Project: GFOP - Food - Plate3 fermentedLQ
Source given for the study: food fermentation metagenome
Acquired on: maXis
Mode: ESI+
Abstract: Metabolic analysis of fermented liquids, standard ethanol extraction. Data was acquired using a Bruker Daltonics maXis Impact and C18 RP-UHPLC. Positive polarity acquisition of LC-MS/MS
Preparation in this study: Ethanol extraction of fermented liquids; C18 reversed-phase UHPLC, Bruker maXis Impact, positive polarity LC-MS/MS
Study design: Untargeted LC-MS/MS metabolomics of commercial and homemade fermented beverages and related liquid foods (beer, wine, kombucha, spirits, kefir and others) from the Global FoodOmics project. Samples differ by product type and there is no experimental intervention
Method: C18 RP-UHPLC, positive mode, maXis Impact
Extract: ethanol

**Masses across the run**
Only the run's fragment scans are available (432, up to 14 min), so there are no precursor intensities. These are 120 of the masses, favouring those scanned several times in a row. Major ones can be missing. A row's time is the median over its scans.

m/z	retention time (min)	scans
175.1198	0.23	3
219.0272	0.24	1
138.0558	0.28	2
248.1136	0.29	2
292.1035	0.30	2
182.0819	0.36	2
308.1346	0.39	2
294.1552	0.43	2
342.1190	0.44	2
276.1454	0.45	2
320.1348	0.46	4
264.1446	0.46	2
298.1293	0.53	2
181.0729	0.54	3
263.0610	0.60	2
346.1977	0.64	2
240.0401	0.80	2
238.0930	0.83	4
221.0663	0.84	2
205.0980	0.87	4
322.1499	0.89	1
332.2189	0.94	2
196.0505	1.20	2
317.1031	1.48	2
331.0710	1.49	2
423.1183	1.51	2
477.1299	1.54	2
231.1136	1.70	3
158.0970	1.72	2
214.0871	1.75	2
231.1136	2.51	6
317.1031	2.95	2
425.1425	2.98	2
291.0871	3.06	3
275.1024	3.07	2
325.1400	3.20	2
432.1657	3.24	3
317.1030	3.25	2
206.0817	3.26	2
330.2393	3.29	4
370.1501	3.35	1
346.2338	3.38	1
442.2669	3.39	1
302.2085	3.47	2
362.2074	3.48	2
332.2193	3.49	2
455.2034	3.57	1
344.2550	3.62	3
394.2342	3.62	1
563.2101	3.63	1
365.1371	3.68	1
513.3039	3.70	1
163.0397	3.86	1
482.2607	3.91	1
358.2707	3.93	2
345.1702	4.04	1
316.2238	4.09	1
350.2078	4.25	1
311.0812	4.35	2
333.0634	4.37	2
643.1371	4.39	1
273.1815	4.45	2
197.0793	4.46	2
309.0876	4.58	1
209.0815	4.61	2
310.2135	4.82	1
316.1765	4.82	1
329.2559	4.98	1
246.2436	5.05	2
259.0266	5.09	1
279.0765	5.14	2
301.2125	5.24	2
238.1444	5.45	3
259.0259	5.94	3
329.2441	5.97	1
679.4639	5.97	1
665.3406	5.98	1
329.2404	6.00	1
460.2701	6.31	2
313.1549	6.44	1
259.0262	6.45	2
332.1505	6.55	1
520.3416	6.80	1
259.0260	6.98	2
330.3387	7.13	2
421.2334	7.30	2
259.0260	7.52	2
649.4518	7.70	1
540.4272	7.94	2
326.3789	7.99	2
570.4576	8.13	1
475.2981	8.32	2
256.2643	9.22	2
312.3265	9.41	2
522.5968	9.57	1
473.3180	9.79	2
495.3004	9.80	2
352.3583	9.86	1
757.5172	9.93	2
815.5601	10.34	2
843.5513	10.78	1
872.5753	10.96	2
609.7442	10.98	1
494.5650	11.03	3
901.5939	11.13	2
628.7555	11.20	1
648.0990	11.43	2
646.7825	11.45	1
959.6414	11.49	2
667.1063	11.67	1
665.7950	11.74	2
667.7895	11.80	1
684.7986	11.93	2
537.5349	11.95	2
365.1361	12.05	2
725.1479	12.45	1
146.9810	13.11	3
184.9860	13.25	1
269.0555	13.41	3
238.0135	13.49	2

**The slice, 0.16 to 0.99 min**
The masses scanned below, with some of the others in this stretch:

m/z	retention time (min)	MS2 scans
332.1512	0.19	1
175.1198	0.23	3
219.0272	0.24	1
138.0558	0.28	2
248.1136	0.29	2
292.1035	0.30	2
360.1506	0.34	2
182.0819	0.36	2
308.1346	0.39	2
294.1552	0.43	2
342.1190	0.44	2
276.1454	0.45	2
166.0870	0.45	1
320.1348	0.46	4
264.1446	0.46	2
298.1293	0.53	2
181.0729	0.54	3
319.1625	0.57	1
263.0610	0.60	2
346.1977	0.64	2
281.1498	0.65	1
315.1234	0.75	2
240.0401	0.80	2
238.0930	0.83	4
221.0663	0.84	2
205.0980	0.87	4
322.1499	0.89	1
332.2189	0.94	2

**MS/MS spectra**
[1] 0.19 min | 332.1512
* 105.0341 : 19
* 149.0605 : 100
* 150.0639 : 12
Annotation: Likely Diethylene glycol dibenzoate, O=C(OCCOCCOC(=O)c1ccccc1)c1ccccc1 or a close isomer (C18H18O5, [M+NH4]+). Confidence 0.89.
Assigned peaks: 105.0341 = C7H5O+ | 149.0605 = C9H9O2+
Structure candidates for C18H18O5 [M+NH4]+, most likely first: Diethylene glycol dibenzoate, O=C(OCCOCCOC(=O)c1ccccc1)c1ccccc1: 49% | other: 51%

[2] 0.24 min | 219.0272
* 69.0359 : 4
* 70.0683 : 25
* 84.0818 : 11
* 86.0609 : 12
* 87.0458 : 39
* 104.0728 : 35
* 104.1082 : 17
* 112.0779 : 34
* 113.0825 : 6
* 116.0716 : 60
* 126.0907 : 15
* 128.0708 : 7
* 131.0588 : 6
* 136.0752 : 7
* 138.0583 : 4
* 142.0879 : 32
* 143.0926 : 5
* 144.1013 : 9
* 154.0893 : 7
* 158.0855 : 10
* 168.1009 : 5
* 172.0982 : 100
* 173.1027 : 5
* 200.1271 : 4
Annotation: Low-mass fragments fit 86.0609 C4H8NO+.

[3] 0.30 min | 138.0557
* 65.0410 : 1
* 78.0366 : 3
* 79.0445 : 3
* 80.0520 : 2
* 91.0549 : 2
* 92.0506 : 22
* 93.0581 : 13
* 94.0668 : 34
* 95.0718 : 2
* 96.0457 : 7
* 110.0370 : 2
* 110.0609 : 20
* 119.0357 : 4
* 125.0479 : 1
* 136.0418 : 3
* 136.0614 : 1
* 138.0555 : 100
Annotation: Composition C7H8NO2+; not identified further. Confidence 1.00.
Assigned peaks: 92.0506 = C6H6N+ loss of CH2O2 | 93.0581 = C6H7N+• | 96.0457 = C5H6NO+ loss of C2H2O | 110.0609 = C6H8NO+ loss of CO | 138.0555 = C7H8NO2+ (precursor)

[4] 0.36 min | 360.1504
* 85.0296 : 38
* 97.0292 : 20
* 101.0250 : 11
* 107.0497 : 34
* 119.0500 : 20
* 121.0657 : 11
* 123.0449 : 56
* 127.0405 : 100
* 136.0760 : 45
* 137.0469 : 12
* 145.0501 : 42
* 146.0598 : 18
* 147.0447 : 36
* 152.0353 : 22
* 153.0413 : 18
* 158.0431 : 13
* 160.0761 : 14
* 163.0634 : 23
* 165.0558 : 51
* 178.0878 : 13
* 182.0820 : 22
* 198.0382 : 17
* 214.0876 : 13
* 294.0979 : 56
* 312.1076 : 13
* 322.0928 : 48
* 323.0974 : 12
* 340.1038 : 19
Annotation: Ion formula probably C12H26NO11+. Confidence 0.82.
Assigned peaks: 85.0296 = C4H5O2+ | 97.0292 = C5H5O2+ | 107.0497 = C7H7O+ | 119.0500 = C8H7O+ | 121.0657 = C8H9O+ | 123.0449 = C7H7O2+ | 127.0405 = C6H7O3+ | 145.0501 = C6H9O4+ | 147.0447 = C9H7O2+ | 152.0353 = C7H6NO3+ | 160.0761 = C10H10NO+ | 163.0634 = C9H9NO2+• | 165.0558 = C9H9O3+ | 178.0878 = C10H12NO2+ | 182.0820 = C9H12NO3+

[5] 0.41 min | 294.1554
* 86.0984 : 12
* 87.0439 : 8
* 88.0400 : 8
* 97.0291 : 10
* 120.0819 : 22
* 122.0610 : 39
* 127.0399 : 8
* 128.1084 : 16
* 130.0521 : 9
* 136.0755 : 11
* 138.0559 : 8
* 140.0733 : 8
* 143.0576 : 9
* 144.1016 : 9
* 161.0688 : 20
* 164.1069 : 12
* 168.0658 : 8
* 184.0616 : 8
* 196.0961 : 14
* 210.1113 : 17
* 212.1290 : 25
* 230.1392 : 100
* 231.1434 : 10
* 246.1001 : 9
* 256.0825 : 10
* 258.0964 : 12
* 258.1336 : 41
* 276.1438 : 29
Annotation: Likely formula C12H23NO7 ([M+H]+, ion C12H24NO7+). Confidence 0.75.
Assigned peaks: 87.0439 = C4H7O2+ | 88.0400 = C3H6NO2+ | 97.0291 = C5H5O2+ | 120.0819 = C8H10N+ | 122.0610 = C7H8NO+ | 127.0399 = C6H7O3+ | 128.1084 = C7H14NO+ | 136.0755 = C8H10NO+ | 138.0559 = C7H8NO2+ | 212.1290 = C11H18NO3+ | 230.1392 = C11H20NO4+ loss of CH2O2 + H2O

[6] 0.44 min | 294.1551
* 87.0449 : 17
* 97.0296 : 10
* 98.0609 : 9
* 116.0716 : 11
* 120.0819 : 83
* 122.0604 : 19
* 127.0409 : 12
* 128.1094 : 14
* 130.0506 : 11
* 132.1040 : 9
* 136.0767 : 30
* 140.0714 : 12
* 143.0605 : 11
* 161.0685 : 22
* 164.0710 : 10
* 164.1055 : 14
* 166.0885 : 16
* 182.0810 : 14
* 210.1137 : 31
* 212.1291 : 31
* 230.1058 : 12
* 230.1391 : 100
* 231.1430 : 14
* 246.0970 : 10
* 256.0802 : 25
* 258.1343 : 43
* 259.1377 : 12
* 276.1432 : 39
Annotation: [M+H]+ of C12H23NO7; a weak lead is CC(C)CC(NC(C=O)C(O)C(O)C(O)CO)C(=O)O or something close to it. Confidence 0.65.
Assigned peaks: 87.0449 = C4H7O2+ | 97.0296 = C5H5O2+ | 98.0609 = C5H8NO+ | 116.0716 = C5H10NO2+ | 120.0819 = C8H10N+ | 122.0604 = C7H8NO+ | 130.0506 = C5H8NO3+ | 136.0767 = C8H10NO+ | 140.0714 = C7H10NO2+ | 164.0710 = C9H10NO2+ | 210.1137 = C11H16NO3+ | 212.1291 = C11H18NO3+ | 230.1391 = C11H20NO4+ loss of CH2O2 + H2O | 258.1343 = C12H20NO5+ loss of 2 H2O
Structure candidates for C12H23NO7 [M+H]+, most likely first: CC(C)CC(NC(C=O)C(O)C(O)C(O)CO)C(=O)O: 42% | CC(C)CC(NCC(=O)C(O)C(O)C(O)CO)C(=O)O: 4% | CC(C)(C)C(N)C(=O)OCC(=O)C(O)C(O)C(O)CO: 3% | other: 51%

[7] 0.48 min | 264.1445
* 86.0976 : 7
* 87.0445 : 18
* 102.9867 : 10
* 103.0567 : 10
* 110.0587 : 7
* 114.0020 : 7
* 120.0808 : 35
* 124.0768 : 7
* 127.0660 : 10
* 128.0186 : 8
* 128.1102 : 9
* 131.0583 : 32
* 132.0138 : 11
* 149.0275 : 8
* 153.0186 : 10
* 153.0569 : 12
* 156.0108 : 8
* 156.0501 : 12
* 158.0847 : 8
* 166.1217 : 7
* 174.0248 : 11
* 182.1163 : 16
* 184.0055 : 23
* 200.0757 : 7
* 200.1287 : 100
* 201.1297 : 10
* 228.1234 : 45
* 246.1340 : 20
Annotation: Likely formula C11H21NO6 ([M+H]+, ion C11H22NO6+). This scan alone may not settle the call. Confidence 0.92.
Assigned peaks: 86.0976 = C5H12N+ | 87.0445 = C4H7O2+ | 120.0808 = C8H10N+ | 124.0768 = C7H10NO+ | 200.1287 = C10H18NO3+ loss of CH2O2 + H2O | 228.1234 = C11H18NO4+ loss of 2 H2O | 246.1340 = C11H20NO5+ loss of H2O
Structure candidates for C11H21NO6 [M+H]+, most likely first: CC(C)CC(NCC(=O)C(O)C(O)CO)C(=O)O: 17% | CC(C)CC(NCC1(O)OCC(O)C1O)C(=O)O (in silico): 15% | other: 68%

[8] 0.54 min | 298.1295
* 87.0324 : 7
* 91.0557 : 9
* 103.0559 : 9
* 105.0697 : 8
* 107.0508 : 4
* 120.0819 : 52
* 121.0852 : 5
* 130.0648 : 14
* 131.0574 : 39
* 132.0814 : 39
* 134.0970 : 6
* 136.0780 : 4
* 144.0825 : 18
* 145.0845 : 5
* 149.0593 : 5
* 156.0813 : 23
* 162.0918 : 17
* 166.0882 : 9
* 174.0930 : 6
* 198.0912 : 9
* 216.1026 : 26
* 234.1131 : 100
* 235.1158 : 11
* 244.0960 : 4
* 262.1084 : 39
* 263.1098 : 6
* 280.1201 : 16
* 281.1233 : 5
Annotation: Likely formula C14H19NO6 ([M+H]+, ion C14H20NO6+). Confidence 0.99. Likely class: Carboxylic acids and derivatives.
Assigned peaks: 91.0557 = C7H7+ | 105.0697 = C8H9+ | 120.0819 = C8H10N+ | 132.0814 = C9H10N+ | 134.0970 = C9H12N+ | 144.0825 = C10H10N+ | 156.0813 = C11H10N+ | 162.0918 = C10H12NO+ | 166.0882 = C9H12NO2+ | 174.0930 = C11H12NO+ | 216.1026 = C13H14NO2+ | 234.1131 = C13H16NO3+ loss of CH2O2 + H2O | 262.1084 = C14H16NO4+ loss of 2 H2O | 280.1201 = C14H18NO5+ loss of H2O
Structure candidates for C14H19NO6 [M+H]+, most likely first: O=C(O)C(Cc1ccccc1)NCC1(O)OCC(O)C1O: 28% | O=CC(NC(Cc1ccccc1)C(=O)O)C(O)C(O)CO (in silico): 5% | O=C(O)C(Cc1ccccc1)N=CC(O)C(O)C(O)CO (in silico): 3% | other: 64%

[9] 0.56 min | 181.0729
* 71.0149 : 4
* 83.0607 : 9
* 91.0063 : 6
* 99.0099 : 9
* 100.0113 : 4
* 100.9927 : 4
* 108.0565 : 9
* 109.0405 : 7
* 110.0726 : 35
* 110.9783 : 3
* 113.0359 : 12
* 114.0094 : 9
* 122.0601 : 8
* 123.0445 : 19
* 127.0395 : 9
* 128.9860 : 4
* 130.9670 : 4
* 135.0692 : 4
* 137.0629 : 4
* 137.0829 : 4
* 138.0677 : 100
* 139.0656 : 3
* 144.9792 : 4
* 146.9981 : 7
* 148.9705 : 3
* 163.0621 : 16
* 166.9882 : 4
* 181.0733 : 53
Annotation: Tentative: Theobromine (C7H8N4O2, [M+H]+), Cn1cnc2c1c(=O)[nH]c(=O)n2C, or a close isomer.
Assigned peaks: 83.0607 = C4H7N2+ loss of C3H2N2O2 | 108.0565 = C5H6N3+ loss of C2H3NO2 | 110.0726 = C5H8N3+ loss of C2HNO2 | 113.0359 = C4H5N2O2+ loss of C3H4N2 | 137.0829 = C6H9N4+ loss of CO2 | 138.0677 = C6H8N3O+ loss of HNCO | 163.0621 = C7H7N4O+ loss of H2O | 181.0733 = C7H9N4O2+ (precursor)

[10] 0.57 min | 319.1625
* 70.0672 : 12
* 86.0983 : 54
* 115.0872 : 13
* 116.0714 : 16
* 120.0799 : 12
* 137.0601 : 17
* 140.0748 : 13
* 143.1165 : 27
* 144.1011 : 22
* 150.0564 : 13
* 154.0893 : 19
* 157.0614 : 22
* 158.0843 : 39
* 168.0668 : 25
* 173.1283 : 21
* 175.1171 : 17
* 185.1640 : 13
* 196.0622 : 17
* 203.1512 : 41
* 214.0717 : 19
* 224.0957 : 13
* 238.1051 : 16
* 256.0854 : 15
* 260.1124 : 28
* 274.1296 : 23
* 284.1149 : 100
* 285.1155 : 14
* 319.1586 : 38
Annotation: Low-mass fragments fit 168.0668 C8H10NO3+, 157.0614 C6H9N2O3+, 116.0714 C5H10NO2+, 115.0872 C5H11N2O+.

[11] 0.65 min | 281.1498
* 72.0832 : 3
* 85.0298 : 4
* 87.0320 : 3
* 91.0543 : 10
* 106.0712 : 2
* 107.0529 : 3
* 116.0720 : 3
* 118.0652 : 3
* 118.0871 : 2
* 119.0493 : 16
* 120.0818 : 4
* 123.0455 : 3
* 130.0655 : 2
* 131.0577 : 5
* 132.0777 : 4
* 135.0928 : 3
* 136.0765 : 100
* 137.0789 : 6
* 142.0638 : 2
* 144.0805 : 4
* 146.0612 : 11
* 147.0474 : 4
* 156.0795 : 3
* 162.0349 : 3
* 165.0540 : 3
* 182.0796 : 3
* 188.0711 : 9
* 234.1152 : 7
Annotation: Likely formula C14H20N2O4 ([M+H]+, ion C14H21N2O4+). Confidence 0.96. Likely class: Carboxylic acids and derivatives.
Assigned peaks: 85.0298 = C4H5O2+ | 91.0543 = C7H7+ | 119.0493 = C8H7O+ | 136.0765 = C8H10NO+ | 146.0612 = C9H8NO+ | 188.0711 = C11H10NO2+ | 234.1152 = C13H16NO3+ loss of CH5NO
Structure candidates for C14H20N2O4 [M+H]+, most likely first: CCCC(N)C(=O)NC(Cc1ccc(O)cc1)C(=O)O: 11% | Tyrosyl-Valine, CC(C)C(NC(=O)C(N)Cc1ccc(O)cc1)C(=O)O: 5% | CCC(CN)C(=O)NC(Cc1ccc(O)cc1)C(=O)O: 3% | other: 81%

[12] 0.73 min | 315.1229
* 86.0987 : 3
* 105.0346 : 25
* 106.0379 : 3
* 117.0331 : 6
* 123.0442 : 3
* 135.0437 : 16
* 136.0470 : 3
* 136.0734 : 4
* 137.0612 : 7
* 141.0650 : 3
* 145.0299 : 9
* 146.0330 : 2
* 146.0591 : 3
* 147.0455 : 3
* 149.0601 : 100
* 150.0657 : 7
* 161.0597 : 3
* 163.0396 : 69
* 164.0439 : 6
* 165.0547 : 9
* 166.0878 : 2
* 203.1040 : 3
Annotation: Likely formula C18H18O5 ([M+H]+, ion C18H19O5+). Confidence 0.71.
Assigned peaks: 105.0346 = C7H5O+ | 137.0612 = C8H9O2+ | 145.0299 = C9H5O2+ | 149.0601 = C9H9O2+ | 163.0396 = C9H7O3+ | 165.0547 = C9H9O3+

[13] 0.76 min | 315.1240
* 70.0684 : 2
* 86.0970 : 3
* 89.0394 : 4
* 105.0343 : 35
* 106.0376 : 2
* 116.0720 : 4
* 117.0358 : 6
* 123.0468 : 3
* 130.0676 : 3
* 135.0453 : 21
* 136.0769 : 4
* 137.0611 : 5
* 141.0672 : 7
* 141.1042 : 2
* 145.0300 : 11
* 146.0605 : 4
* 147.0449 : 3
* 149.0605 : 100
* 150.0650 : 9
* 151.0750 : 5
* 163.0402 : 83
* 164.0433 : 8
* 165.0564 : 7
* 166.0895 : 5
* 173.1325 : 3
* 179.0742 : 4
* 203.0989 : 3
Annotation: Likely formula C18H18O5 ([M+H]+, ion C18H19O5+). Confidence 0.71.
Assigned peaks: 105.0343 = C7H5O+ | 135.0453 = C8H7O2+ | 137.0611 = C8H9O2+ | 145.0300 = C9H5O2+ | 149.0605 = C9H9O2+ | 163.0402 = C9H7O3+ | 165.0564 = C9H9O3+

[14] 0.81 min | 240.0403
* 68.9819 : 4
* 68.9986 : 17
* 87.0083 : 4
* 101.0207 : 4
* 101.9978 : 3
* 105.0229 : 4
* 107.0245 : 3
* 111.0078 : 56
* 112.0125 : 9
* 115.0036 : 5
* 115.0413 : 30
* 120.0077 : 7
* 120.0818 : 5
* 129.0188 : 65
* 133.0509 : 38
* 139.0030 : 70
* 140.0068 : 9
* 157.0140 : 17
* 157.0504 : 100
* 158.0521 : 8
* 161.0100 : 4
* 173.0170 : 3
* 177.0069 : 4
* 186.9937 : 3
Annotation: Low-mass fragments fit 115.0036 C4H3O4+.

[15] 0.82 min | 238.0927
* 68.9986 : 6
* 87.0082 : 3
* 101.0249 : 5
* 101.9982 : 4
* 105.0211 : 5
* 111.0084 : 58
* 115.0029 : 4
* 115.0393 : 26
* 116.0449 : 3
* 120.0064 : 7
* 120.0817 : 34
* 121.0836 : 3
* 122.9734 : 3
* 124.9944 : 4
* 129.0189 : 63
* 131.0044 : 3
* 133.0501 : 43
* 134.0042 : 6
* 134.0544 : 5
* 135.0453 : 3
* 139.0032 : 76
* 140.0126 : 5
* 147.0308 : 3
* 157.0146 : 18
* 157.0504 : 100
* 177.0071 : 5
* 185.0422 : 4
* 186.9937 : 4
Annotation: Likely formula C8H12O7 ([M+NH4]+, ion C8H16NO7+). Confidence 0.97.
Assigned peaks: 111.0084 = C5H3O3+ | 115.0393 = C5H7O3+ | 129.0189 = C5H5O4+ | 133.0501 = C5H9O4+ | 157.0146 = C6H5O5+ | 157.0504 = C7H9O4+
Structure candidates for C8H12O7 [M+NH4]+, most likely first: 2-(2-ethoxy-2-oxoethyl)-2-hydroxybutanedioic acid, CCOC(=O)CC(O)(CC(=O)O)C(=O)O: 24% | 3-ethoxycarbonyl-3-hydroxypentanedioic acid, CCOC(=O)C(O)(CC(=O)O)CC(=O)O: 6% | other: 70%

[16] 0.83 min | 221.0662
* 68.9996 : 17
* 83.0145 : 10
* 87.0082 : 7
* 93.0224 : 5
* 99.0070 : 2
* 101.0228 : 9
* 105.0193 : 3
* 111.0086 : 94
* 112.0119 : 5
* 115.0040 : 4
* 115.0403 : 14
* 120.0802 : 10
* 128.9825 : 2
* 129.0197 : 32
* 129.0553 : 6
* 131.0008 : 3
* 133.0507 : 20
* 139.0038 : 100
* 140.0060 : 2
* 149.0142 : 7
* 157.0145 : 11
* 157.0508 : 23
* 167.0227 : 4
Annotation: Elutes with scan 15, and the two masses fit one molecule, C8H12O7, as [M+NH4]+ there and [M+H]+ here. Going by this scan only: Tentative formulas, best first: C8H13O7+, score 0.87. If right, neutral C8H12O7, [M+H]+. Assuming C8H13O7+: fragment formulas: 157.0508 C7H9O4+, 157.0145 C6H5O5+, 133.0507 C5H9O4+, 129.0553 C6H9O3+, 129.0197 C5H5O4+, 115.0403 C5H7O3+, 111.0086 C5H3O3+, 87.0082 C3H3O3+. Losses from the precursor: CH2O2 + H2O to 157.0508.

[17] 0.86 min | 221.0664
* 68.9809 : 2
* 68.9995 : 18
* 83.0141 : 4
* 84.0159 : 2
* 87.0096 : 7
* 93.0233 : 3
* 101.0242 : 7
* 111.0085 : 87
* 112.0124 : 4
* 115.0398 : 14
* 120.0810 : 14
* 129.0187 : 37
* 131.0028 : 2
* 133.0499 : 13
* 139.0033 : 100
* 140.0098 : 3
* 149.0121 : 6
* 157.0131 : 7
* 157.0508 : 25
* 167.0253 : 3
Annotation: Appears at about the same time as scan 15, and together they fit one molecule, C8H12O7, as [M+NH4]+ there and [M+H]+ here. Going by this scan only: Tentative formulas, best first: C8H13O7+, score 0.83. If right, neutral C8H12O7, [M+H]+. Assuming C8H13O7+: peaks explained: 157.0508 C7H9O4+, 133.0499 C5H9O4+, 129.0187 C5H5O4+, 115.0398 C5H7O3+, 111.0085 C5H3O3+, 101.0242 C4H5O3+, 83.0141 C4H3O2+. Losses from the precursor: CH2O2 + H2O to 157.0508.

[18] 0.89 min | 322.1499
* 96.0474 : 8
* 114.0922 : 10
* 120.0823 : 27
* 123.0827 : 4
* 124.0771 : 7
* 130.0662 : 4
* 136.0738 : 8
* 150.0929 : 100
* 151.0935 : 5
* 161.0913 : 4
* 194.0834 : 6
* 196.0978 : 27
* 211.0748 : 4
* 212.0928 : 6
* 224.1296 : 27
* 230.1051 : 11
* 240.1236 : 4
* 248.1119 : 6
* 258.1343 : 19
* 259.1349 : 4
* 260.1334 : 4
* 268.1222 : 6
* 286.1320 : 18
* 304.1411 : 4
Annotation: Likely formula C13H23NO8 ([M+H]+, ion C13H24NO8+). Confidence 0.97.
Assigned peaks: 114.0922 = C6H12NO+ | 120.0823 = C8H10N+ | 124.0771 = C7H10NO+ | 150.0929 = C9H12NO+ | 196.0978 = C10H14NO3+ | 212.0928 = C10H14NO4+ | 224.1296 = C12H18NO3+ | 240.1236 = C12H18NO4+ | 258.1343 = C12H20NO5+ loss of CH2O2 + H2O

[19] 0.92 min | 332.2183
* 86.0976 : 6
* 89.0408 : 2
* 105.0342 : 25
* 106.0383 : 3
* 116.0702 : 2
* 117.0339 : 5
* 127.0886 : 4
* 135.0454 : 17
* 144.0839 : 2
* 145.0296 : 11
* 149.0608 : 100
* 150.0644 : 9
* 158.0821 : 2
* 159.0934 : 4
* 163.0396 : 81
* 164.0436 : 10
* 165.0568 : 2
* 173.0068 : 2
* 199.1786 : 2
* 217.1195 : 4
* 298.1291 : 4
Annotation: Likely formula C15H29N3O5 ([M+H]+, ion C15H30N3O5+). Confidence 0.72.
Assigned peaks: 86.0976 = C5H12N+ | 105.0342 = C7H5O+ | 117.0339 = C8H5O+ | 135.0454 = C8H7O2+ | 145.0296 = C9H5O2+ | 149.0608 = C9H9O2+ | 163.0396 = C9H7O3+ | 217.1195 = C9H17N2O4+

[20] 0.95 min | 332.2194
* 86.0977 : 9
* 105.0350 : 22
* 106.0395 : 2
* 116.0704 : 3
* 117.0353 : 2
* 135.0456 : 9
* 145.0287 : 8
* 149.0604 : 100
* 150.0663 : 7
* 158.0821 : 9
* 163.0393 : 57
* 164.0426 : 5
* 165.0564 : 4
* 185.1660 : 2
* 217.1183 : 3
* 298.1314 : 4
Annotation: Likely formula C15H29N3O5 ([M+H]+, ion C15H30N3O5+). Confidence 0.73.
Assigned peaks: 86.0977 = C5H12N+ | 105.0350 = C7H5O+ | 135.0456 = C8H7O2+ | 145.0287 = C9H5O2+ | 149.0604 = C9H9O2+ | 158.0821 = C7H12NO3+ | 163.0393 = C9H7O3+

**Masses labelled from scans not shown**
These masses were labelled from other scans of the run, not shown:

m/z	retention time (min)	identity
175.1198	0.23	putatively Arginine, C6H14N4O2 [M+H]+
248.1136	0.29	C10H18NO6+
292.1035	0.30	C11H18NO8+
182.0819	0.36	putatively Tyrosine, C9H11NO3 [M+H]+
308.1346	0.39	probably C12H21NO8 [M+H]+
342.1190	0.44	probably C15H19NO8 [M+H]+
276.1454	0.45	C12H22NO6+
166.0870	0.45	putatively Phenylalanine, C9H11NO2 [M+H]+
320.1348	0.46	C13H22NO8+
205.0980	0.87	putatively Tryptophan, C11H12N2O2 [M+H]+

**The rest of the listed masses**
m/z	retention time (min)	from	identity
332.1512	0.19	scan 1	likely Diethylene glycol dibenzoate or an isomer, C18H18O5 [M+NH4]+, usually a lab contaminant
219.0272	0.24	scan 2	not assigned
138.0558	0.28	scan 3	C7H8NO2+
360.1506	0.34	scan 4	tentatively C12H26NO11+
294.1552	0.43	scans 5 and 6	tentatively CC(C)CC(NC(C=O)C(O)C(O)C(O)CO)C(=O)O or an isomer, C12H23NO7 [M+H]+
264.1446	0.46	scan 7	probably C11H21NO6 [M+H]+
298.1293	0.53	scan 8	probably C14H19NO6 [M+H]+
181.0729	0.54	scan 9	tentatively Theobromine or an isomer, C7H8N4O2 [M+H]+
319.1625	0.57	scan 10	not assigned
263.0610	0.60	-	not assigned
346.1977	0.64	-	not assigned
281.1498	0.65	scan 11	probably C14H20N2O4 [M+H]+
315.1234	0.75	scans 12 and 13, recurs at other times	probably C18H18O5 [M+H]+ (perhaps background, or a peak's tail)
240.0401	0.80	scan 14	not assigned
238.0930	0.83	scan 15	probably C8H12O7 [M+NH4]+
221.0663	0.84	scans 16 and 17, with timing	probably [M+H]+ of the molecule that gives 238.0930 (C8H12O7)
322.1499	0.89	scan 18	probably C13H23NO8 [M+H]+
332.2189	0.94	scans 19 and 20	probably C15H29N3O5 [M+H]+

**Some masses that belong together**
- At 0.83 min, 2 masses probably come from one molecule, C8H12O7: 238.0930 [M+NH4]+ and 221.0663 [M+H]+.